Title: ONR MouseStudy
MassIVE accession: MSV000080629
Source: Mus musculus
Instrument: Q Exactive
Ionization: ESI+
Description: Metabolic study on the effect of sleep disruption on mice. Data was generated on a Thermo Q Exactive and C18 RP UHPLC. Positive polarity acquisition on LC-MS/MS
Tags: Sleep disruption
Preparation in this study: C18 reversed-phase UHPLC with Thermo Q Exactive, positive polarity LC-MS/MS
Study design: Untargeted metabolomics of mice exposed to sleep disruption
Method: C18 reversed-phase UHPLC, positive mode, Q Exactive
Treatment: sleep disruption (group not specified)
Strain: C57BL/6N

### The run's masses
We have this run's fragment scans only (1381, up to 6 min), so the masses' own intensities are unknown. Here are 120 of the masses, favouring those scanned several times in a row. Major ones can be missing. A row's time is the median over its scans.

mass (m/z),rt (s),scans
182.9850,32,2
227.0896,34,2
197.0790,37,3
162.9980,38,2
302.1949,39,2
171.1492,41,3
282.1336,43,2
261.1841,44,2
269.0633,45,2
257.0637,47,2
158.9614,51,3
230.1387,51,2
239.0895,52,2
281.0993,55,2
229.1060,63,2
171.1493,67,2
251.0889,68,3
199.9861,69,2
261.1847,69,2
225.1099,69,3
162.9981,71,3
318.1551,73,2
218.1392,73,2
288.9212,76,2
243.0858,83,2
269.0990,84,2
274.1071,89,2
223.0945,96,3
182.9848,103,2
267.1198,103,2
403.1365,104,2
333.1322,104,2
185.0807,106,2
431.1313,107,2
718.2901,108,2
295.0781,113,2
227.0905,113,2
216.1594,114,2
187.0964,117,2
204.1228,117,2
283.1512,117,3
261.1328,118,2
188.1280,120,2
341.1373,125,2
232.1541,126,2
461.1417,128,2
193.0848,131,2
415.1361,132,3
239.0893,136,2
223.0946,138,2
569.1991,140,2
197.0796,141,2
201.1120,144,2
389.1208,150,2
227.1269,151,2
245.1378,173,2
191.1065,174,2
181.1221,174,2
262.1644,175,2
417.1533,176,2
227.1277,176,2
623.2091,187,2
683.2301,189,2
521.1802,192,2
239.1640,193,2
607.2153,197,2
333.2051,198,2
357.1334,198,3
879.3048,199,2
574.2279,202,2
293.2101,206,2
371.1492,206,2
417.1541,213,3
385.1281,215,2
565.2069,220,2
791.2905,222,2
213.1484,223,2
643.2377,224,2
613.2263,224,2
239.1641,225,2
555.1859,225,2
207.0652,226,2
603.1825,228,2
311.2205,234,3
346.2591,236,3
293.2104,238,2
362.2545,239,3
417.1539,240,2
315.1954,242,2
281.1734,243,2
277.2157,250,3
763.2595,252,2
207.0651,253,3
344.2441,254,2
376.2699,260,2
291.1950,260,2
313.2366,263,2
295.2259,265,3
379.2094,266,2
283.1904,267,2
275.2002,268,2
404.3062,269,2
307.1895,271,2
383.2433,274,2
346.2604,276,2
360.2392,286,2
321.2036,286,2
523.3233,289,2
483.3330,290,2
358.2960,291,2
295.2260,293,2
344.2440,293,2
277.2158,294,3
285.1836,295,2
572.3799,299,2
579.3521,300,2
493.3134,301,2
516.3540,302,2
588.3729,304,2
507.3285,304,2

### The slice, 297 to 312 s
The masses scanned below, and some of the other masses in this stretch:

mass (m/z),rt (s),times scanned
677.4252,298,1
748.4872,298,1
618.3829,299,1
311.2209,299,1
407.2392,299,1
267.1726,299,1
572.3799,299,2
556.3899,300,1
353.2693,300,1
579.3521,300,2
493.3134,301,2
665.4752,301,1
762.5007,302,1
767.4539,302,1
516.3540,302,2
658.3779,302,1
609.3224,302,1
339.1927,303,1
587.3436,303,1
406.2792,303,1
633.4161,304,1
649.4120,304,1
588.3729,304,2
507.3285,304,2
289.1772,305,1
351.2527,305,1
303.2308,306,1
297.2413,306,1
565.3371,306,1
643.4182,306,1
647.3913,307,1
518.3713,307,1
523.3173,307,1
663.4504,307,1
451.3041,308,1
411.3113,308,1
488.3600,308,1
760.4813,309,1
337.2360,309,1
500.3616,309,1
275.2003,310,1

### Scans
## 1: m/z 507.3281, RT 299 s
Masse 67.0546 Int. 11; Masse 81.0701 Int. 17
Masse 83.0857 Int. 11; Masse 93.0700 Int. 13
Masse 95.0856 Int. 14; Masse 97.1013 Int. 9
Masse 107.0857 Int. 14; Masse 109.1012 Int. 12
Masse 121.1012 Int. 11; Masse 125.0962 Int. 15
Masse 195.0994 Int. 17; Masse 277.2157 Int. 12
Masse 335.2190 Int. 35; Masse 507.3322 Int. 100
Ranked ion formulas (unconfirmed): C27H48NaO7+ 0.17. Low-mass fragments fit 121.1012 C9H13+, 109.1012 C8H13+, 107.0857 C8H11+, 97.1013 C7H13+, 95.0856 C7H11+, 93.0700 C7H9+, 83.0857 C6H11+, 81.0701 C6H9+, 67.0546 C5H7+.

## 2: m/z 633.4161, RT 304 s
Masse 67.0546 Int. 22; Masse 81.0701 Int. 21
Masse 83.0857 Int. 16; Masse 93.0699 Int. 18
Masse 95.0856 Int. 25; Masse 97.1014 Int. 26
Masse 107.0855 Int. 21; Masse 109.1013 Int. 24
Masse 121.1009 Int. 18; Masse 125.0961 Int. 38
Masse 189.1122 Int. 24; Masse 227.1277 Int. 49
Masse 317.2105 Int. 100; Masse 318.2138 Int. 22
Composition C40H57O6+; not identified further. A better scan would help confirm this.
Assigned peaks:
- 67.0546: C5H7+
- 81.0701: C6H9+
- 83.0857: C6H11+
- 93.0699: C7H9+
- 95.0856: C7H11+
- 97.1014: C7H13+
- 107.0855: C8H11+
- 109.1013: C8H13+
- 121.1009: C9H13+
- 125.0961: C8H13O+
- 189.1122: C9H17O4+
- 227.1277: C12H19O4+
- 317.2105: C20H29O3+

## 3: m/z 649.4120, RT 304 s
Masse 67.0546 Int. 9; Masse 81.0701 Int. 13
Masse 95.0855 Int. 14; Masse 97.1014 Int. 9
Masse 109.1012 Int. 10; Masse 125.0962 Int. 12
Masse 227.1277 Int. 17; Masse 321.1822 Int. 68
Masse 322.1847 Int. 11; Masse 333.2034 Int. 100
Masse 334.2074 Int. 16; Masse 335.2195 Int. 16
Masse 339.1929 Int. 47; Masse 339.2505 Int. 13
Low-mass fragments fit 109.1012 C8H13+, 97.1014 C7H13+, 95.0855 C7H11+, 81.0701 C6H9+, 67.0546 C5H7+.

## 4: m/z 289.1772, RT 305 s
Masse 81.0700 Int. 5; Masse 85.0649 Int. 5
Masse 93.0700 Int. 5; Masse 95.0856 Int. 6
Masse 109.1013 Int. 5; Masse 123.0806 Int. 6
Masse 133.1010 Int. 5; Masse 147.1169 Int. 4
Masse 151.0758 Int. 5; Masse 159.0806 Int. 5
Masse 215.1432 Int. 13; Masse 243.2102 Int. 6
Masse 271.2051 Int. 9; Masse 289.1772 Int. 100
Low-mass fragments fit 147.1169 C11H15+, 133.1010 C10H13+, 109.1013 C8H13+, 95.0856 C7H11+, 93.0700 C7H9+, 81.0700 C6H9+.

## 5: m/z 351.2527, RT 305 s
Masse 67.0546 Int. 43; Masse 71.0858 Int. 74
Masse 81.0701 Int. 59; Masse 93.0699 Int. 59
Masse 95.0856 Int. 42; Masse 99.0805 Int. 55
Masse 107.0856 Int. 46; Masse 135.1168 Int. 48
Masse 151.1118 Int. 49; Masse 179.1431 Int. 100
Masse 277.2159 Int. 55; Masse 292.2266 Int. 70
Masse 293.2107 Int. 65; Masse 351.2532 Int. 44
Ion formula probably C21H35O4+.
Assigned peaks:
- 67.0546: C5H7+
- 71.0858: C5H11+
- 81.0701: C6H9+
- 93.0699: C7H9+
- 95.0856: C7H11+
- 99.0805: C6H11O+
- 107.0856: C8H11+
- 135.1168: C10H15+
- 151.1118: C10H15O+
- 179.1431: C12H19O+
- 277.2159: C18H29O2+
- 293.2107: C18H29O3+
- 351.2532: C21H35O4+ precursor

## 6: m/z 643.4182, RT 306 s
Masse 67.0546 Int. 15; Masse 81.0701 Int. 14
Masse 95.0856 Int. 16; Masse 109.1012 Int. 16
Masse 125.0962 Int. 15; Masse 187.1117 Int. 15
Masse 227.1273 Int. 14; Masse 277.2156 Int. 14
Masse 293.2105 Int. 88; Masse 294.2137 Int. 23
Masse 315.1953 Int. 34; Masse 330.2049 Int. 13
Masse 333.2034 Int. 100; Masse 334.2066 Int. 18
Ion formula probably C36H60NaO8+. A better scan would help confirm this.
Assigned peaks:
- 67.0546: C5H7+
- 81.0701: C6H9+
- 95.0856: C7H11+
- 109.1012: C8H13+
- 125.0962: C8H13O+
- 187.1117: C13H15O+
- 227.1273: C12H19O4+
- 333.2034: C18H30NaO4+

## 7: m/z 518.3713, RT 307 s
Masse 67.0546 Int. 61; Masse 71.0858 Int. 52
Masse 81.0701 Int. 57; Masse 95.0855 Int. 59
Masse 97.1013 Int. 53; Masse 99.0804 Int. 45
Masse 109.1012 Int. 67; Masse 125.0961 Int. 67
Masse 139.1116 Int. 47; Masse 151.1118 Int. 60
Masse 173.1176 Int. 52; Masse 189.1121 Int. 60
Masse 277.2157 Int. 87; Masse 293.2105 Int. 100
Low-mass fragments fit 109.1012 C8H13+, 97.1013 C7H13+, 95.0855 C7H11+, 81.0701 C6H9+, 71.0858 C5H11+, 67.0546 C5H7+.

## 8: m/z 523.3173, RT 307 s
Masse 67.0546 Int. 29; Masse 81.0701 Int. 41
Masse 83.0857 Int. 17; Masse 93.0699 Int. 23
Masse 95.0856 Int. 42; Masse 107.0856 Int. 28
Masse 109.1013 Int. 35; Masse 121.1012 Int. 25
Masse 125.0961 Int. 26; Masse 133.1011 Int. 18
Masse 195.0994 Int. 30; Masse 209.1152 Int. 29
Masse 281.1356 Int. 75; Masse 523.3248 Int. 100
Low-mass fragments fit 133.1011 C10H13+, 121.1012 C9H13+, 109.1013 C8H13+, 107.0856 C8H11+, 95.0856 C7H11+, 93.0699 C7H9+, 83.0857 C6H11+, 81.0701 C6H9+, 67.0546 C5H7+.

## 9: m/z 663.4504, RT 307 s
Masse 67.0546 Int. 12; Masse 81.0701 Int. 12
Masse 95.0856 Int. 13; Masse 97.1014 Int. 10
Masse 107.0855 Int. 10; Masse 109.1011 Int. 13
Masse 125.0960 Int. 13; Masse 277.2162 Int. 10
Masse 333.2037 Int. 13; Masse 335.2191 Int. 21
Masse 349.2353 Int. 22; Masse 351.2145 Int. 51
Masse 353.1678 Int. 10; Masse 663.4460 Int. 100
Low-mass fragments fit 109.1011 C8H13+, 107.0855 C8H11+, 97.1014 C7H13+, 95.0856 C7H11+, 81.0701 C6H9+, 67.0546 C5H7+.

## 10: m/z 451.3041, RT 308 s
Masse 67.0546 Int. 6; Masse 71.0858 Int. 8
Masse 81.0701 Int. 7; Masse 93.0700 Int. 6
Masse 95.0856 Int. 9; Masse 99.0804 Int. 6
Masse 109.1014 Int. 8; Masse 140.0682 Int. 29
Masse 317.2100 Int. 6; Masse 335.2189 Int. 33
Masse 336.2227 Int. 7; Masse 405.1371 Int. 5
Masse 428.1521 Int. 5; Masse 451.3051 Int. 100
Ion formula probably C24H44NaO6+. A better scan would help confirm this.
Assigned peaks:
- 67.0546: C5H7+
- 71.0858: C5H11+
- 81.0701: C6H9+
- 93.0700: C7H9+
- 95.0856: C7H11+
- 99.0804: C6H11O+
- 109.1014: C8H13+
- 317.2100: C18H30NaO3+
- 335.2189: C18H32NaO4+
- 451.3051: C24H44NaO6+ precursor

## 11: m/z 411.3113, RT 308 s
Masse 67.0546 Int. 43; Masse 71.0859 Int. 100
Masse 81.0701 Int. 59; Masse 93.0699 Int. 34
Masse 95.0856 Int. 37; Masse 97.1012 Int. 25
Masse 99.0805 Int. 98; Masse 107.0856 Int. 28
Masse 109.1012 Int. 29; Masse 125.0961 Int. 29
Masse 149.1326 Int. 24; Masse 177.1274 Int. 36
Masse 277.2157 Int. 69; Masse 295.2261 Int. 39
Ranked ion formulas (unconfirmed): C24H43O5+ 0.67. Top candidate: [M+H]+ of C24H42O5. If C24H43O5+: fragments: 295.2261 C18H31O3+, 277.2157 C18H29O2+, 177.1274 C12H17O+, 149.1326 C11H17+, 125.0961 C8H13O+, 109.1012 C8H13+, 107.0856 C8H11+, 99.0805 C6H11O+, 97.1012 C7H13+, 95.0856 C7H11+, 93.0699 C7H9+, 81.0701 C6H9+, 71.0859 C5H11+, 67.0546 C5H7+.

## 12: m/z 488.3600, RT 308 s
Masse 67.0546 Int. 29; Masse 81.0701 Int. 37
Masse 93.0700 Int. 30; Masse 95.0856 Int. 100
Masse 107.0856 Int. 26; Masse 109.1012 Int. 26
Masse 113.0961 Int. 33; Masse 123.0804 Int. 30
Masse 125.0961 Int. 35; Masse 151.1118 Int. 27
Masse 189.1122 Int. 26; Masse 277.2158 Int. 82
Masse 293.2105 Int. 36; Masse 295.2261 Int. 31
Low-mass fragments fit 109.1012 C8H13+, 107.0856 C8H11+, 95.0856 C7H11+, 93.0700 C7H9+, 81.0701 C6H9+, 67.0546 C5H7+.

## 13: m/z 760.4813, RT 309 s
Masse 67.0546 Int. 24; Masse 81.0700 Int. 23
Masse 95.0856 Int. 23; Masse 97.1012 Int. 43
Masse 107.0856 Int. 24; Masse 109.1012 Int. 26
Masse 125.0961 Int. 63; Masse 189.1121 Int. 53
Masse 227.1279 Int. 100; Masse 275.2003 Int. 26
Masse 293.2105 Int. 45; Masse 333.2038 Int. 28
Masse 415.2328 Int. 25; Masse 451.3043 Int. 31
C39H70NO13+; most likely C39H66O13 as [M+NH4]+. No structure assigned. A better scan would help confirm this.
Assigned peaks:
- 67.0546: C5H7+
- 81.0700: C6H9+
- 95.0856: C7H11+
- 97.1012: C7H13+
- 107.0856: C8H11+
- 109.1012: C8H13+
- 125.0961: C8H13O+
- 189.1121: C9H17O4+
- 227.1279: C12H19O4+
- 275.2003: C18H27O2+
- 293.2105: C18H29O3+
- 333.2038: C20H29O4+
- 415.2328: C21H35O8+
- 451.3043: C26H43O6+

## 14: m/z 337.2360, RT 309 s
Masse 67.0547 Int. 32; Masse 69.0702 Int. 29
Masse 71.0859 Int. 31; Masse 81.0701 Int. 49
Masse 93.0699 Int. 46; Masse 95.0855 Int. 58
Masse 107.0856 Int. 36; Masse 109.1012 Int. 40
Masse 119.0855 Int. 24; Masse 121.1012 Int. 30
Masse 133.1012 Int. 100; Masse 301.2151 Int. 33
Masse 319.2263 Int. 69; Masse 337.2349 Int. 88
Ion formula probably C18H34NaO4+. A better scan would help confirm this.
Assigned peaks:
- 67.0547: C5H7+
- 69.0702: C5H9+
- 71.0859: C5H11+
- 81.0701: C6H9+
- 93.0699: C7H9+
- 95.0855: C7H11+
- 107.0856: C8H11+
- 109.1012: C8H13+
- 119.0855: C9H11+
- 121.1012: C9H13+
- 133.1012: C10H13+
- 319.2263: C18H32NaO3+
- 337.2349: C18H34NaO4+ precursor

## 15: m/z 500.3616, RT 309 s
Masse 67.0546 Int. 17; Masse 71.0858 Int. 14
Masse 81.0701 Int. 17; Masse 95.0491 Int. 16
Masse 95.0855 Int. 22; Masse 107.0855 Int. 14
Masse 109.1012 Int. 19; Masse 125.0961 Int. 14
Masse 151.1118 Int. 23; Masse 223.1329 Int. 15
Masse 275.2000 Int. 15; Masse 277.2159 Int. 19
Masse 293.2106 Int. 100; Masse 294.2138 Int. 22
Ion formula probably C27H50NO7+.
Assigned peaks:
- 67.0546: C5H7+
- 71.0858: C5H11+
- 81.0701: C6H9+
- 95.0491: C6H7O+
- 95.0855: C7H11+
- 107.0855: C8H11+
- 109.1012: C8H13+
- 125.0961: C8H13O+
- 151.1118: C10H15O+
- 223.1329: C13H19O3+
- 277.2159: C18H29O2+
- 293.2106: C18H29O3+

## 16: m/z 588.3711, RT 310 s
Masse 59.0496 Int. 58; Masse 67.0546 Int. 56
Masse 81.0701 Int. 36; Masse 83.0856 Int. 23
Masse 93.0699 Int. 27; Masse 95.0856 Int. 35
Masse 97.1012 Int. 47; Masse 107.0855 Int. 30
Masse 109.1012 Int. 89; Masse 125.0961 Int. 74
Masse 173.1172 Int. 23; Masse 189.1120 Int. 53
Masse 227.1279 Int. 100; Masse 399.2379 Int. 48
Ion formula probably C30H54NO10+.
Assigned peaks:
- 59.0496: C3H7O+
- 67.0546: C5H7+
- 81.0701: C6H9+
- 83.0856: C6H11+
- 93.0699: C7H9+
- 95.0856: C7H11+
- 97.1012: C7H13+
- 107.0855: C8H11+
- 109.1012: C8H13+
- 125.0961: C8H13O+
- 173.1172: C9H17O3+
- 189.1120: C9H17O4+
- 227.1279: C12H19O4+
- 399.2379: C21H35O7+

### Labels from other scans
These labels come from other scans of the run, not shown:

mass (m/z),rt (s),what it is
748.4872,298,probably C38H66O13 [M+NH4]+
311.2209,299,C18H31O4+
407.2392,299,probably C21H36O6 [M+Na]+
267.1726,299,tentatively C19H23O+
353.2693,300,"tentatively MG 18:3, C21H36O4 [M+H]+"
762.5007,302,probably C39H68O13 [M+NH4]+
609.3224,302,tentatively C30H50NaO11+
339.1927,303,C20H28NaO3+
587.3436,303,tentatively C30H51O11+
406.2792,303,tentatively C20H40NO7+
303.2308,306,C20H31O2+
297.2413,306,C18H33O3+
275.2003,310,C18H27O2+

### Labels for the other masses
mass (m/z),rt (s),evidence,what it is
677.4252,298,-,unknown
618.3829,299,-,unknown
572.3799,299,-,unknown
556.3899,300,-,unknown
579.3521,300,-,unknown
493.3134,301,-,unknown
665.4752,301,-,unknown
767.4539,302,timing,probably [M+Na]+ of the molecule that gives 762.5007 (C39H68O13)
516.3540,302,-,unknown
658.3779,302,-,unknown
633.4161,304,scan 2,probably C40H57O6+
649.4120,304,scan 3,unknown
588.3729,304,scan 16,tentatively C30H54NO10+
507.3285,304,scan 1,unknown
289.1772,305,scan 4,unknown
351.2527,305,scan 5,tentatively C21H35O4+
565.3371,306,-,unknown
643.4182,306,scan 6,tentatively C36H60NaO8+
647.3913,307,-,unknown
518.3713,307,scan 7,unknown
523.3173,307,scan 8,unknown
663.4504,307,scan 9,unknown
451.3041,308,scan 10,tentatively C24H44NaO6+
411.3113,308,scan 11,unknown
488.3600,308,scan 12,unknown
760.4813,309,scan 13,probably C39H66O13 [M+NH4]+
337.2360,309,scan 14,tentatively C18H34NaO4+
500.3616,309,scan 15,tentatively C27H50NO7+

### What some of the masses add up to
- At 302 s, 2 masses probably come from one molecule, C39H68O13: 762.5007 [M+NH4]+ and 767.4539 [M+Na]+.